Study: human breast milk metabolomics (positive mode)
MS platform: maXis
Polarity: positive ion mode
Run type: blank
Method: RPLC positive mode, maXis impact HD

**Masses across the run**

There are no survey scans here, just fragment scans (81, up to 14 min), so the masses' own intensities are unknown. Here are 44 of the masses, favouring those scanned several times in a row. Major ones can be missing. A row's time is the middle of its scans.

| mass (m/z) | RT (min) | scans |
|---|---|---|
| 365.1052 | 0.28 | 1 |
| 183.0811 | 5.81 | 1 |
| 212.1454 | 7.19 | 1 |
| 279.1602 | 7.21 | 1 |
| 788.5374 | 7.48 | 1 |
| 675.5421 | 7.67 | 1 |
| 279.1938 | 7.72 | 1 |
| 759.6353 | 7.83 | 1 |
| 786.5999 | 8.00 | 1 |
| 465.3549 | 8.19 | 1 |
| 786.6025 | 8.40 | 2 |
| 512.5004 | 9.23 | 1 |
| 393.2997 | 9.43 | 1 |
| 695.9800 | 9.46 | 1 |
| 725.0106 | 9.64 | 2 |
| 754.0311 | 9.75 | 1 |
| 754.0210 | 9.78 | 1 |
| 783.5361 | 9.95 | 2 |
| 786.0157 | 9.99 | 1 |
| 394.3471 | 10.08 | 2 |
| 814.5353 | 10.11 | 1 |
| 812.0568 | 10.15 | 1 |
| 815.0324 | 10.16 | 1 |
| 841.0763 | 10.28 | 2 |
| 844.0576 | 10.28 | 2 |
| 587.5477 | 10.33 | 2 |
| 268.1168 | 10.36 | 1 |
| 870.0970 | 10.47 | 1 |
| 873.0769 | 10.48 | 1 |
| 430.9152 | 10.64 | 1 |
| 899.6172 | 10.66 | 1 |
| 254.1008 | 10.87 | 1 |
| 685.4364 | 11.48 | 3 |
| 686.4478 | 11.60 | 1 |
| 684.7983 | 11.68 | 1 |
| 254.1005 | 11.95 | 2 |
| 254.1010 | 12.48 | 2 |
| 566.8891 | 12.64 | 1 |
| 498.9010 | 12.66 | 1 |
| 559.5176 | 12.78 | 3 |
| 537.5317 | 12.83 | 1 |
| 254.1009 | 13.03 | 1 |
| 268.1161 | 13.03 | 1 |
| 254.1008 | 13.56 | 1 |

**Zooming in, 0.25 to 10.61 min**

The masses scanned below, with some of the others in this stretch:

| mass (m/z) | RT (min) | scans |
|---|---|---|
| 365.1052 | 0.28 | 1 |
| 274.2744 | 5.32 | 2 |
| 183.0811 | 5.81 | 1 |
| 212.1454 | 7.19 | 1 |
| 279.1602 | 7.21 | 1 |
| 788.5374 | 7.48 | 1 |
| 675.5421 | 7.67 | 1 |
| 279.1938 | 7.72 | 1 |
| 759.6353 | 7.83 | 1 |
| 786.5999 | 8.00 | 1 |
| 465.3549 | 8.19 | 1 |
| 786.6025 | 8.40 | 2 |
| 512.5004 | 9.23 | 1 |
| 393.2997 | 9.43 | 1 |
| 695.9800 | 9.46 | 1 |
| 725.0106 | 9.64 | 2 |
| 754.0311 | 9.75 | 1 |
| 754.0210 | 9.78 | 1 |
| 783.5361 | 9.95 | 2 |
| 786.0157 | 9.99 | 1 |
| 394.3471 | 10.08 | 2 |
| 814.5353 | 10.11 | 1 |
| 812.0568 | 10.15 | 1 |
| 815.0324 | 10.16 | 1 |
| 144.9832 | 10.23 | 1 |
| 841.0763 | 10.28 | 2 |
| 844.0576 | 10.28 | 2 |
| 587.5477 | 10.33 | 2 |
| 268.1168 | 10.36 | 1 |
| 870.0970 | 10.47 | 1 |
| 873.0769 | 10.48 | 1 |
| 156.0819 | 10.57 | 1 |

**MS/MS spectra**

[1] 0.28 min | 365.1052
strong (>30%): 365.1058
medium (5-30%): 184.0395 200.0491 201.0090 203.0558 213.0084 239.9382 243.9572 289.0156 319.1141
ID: Ion formula probably C12H22NaO11+. A better scan would help confirm this.

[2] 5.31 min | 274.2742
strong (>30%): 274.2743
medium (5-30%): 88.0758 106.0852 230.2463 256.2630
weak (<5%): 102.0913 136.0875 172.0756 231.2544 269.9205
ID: Likely formula C16H35NO2 ([M+H]+, ion C16H36NO2+).
Fragment ions: 256.2630 C16H34NO+; 230.2463 C14H32NO+; 106.0852 C4H12NO2+; 102.0913 C5H12NO+; 88.0758 C4H10NO+
Possible structures (probability): Lauryldiethanolamine, CCCCCCCCCCCCN(CCO)CCO as [M+H]+ 0.34; Palmitic acid, CCCCCCCCCCCCCCCC(=O)O as [M+NH4]+ 0.17; none of these 0.49

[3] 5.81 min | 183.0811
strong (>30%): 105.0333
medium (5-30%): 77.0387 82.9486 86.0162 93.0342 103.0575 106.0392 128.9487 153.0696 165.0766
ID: [M+H]+ of C13H10O; best candidate, uncertain: Benzophenone, O=C(c1ccccc1)c1ccccc1. Likely class: Benzene and substituted derivatives.
Fragment ions: 153.0696 C12H9+; 105.0333 C7H5O+; 93.0342 C6H5O+; 77.0387 C6H5+
Possible structures for C13H10O [M+H]+ (probability): Benzophenone, O=C(c1ccccc1)c1ccccc1 0.61; none of these 0.39

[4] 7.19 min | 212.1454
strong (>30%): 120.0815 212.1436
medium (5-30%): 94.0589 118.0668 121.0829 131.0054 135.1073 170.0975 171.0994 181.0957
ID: Likely formula C15H17N ([M+H]+, ion C15H18N+). A better scan would help confirm this.
Fragment ions: 212.1436 C15H18N+ (precursor); 170.0975 C12H12N+; 120.0815 C8H10N+; 118.0668 C8H8N+

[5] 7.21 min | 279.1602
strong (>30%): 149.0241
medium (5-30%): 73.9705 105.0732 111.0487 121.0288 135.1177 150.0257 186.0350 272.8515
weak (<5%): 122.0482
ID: Likely formula C16H22O4 ([M+H]+, ion C16H23O4+). Likely class: Benzene and substituted derivatives.
Fragment ions: 149.0241 C8H5O3+; 135.1177 C10H15+; 121.0288 C7H5O2+

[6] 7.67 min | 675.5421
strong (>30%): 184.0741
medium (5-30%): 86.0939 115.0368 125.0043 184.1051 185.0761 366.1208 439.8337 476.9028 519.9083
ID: sphingomyelin; SM 32:1;O2; C37H75N2O6P; [M+H]+. Only the total of carbons and double bonds is known.
Fragment ions: 184.0741 C5H15NO4P+

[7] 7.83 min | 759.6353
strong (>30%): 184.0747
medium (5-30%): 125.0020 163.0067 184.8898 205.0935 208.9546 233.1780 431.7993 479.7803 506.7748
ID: Level 3: SM 38:1;O2 | C43H87N2O6P | [M+H]+. Only the total of carbons and double bonds is known.

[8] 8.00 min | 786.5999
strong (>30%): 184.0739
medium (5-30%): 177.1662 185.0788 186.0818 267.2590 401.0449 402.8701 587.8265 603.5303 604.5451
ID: PC 36:2, C44H84NO8P, [M+H]+; phosphatidylcholine by its class-specific fragments.
Fragment ions: 184.0739 C5H15NO4P+

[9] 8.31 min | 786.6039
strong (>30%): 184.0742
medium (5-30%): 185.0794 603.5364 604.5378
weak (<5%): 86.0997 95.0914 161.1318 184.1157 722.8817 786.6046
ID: Lipid: PC 36:2 (C44H84NO8P, [M+H]+). Only the total of carbons and double bonds is known.
Fragment ions: 786.6046 C44H85NO8P+ (precursor); 603.5364 C39H71O4+

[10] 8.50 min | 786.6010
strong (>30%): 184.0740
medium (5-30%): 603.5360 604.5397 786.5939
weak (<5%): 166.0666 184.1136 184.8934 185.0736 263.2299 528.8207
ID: Level 3: PC 36:2 | C44H84NO8P | [M+H]+.
Fragment ions: 786.5939 C44H85NO8P+ (precursor); 604.5397 C35H75NO4P+; 603.5360 C39H71O4+; 184.0740 C5H15NO4P+

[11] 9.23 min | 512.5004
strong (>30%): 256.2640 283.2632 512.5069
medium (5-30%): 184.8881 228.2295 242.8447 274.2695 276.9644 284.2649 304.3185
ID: Ion formula probably C32H66NO3+. A better scan would help confirm this.

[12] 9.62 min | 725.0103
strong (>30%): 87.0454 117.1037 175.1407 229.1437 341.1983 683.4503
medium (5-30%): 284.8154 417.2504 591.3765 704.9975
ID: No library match. No confident formula. Fragments with one fitting formula: 117.1037 C5H13N2O+, 87.0454 C4H7O2+.

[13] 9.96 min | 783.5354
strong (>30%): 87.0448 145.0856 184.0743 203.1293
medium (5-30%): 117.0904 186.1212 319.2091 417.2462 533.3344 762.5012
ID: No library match. No confident formula. Fragments with one fitting formula: 87.0448 C4H7O2+.

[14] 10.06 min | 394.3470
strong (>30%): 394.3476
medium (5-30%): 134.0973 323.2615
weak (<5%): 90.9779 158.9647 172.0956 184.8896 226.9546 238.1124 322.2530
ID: [M+H]+ of C28H43N; a weak lead is DODPA, CC(C)(C)CC(C)(C)c1ccc(Nc2ccc(C(C)(C)CC(C)(C)C)cc2)cc1 or something close to it. Likely class: Benzene and substituted derivatives.
Fragment ions: 394.3476 C28H44N+ (precursor); 322.2530 C23H32N+; 134.0973 C9H12N+
Possible structures for C28H43N [M+H]+ (probability): DODPA, CC(C)(C)CC(C)(C)c1ccc(Nc2ccc(C(C)(C)CC(C)(C)C)cc2)cc1 0.43; none of these 0.57

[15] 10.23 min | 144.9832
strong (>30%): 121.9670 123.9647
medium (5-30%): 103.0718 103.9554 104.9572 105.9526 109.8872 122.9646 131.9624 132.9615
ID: Likely inorganic or metal-containing ion.

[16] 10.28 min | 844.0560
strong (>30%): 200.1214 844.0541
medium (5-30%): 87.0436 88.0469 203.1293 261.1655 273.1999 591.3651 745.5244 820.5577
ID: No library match. No confident formula. Fragments with one fitting formula: 87.0436 C4H7O2+.

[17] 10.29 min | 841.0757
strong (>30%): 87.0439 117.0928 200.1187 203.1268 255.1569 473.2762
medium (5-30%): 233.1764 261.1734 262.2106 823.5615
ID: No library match. No confident formula. Fragments with one fitting formula: 117.0928 C6H13O2+, 87.0439 C4H7O2+.

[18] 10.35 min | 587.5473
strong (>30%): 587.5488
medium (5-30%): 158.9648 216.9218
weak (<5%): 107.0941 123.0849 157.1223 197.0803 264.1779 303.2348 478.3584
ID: Ion formula C36H72N2NaO2+; adduct and structure open. Another ion of the same compound would help confirm this.

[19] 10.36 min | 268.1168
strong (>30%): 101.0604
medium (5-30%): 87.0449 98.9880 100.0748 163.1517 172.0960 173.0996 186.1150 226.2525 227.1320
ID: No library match. Tentative formulas, best first: C13H18NO5+, score 0.18. Fragments with one fitting formula: 87.0449 C4H7O2+.

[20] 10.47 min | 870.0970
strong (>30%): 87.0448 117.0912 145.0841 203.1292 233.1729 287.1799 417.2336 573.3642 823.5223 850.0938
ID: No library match. No confident formula. Losses from the precursor: HF to 850.0938. Fragments with one fitting formula: 87.0448 C4H7O2+.

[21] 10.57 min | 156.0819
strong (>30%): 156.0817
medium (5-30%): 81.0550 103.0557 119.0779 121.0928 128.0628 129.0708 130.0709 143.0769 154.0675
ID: Ion formula probably C11H10N+.

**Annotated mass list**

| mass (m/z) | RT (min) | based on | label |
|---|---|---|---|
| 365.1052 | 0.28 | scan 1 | tentatively C12H22NaO11+ |
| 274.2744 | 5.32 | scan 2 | probably C16H35NO2 [M+H]+ |
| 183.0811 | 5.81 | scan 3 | tentatively Benzophenone, C13H10O [M+H]+, usually a lab contaminant |
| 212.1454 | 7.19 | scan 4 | probably C15H17N [M+H]+ |
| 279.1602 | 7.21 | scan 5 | probably C16H22O4 [M+H]+ |
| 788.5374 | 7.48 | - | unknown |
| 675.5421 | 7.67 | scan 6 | SM 32:1;O2, C37H75N2O6P [M+H]+ |
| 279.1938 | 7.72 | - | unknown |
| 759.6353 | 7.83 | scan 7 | SM 38:1;O2, C43H87N2O6P [M+H]+ |
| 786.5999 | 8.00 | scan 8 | PC 36:2, C44H84NO8P [M+H]+ |
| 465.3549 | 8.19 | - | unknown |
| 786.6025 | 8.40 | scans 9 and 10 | PC 36:2, C44H84NO8P [M+H]+ |
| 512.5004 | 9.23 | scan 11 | tentatively C32H66NO3+ |
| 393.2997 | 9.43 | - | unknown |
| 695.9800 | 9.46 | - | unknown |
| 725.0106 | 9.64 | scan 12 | unknown |
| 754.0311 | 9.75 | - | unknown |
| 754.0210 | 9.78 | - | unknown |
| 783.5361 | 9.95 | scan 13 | unknown |
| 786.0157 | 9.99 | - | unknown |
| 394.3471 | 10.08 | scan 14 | tentatively DODPA or an isomer, C28H43N [M+H]+, usually a lab contaminant |
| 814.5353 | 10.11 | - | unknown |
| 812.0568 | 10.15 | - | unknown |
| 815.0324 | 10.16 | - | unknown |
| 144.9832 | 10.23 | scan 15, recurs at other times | probably an inorganic or metal-containing ion (perhaps background, or a peak's tail) |
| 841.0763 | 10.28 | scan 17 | unknown |
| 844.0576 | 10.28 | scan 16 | unknown |
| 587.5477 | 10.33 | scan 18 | probably C36H72N2NaO2+ |
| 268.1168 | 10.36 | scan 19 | unknown |
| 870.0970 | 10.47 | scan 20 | unknown |
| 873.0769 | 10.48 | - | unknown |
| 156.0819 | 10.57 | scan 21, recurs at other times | tentatively C11H10N+ (perhaps background, or a peak's tail) |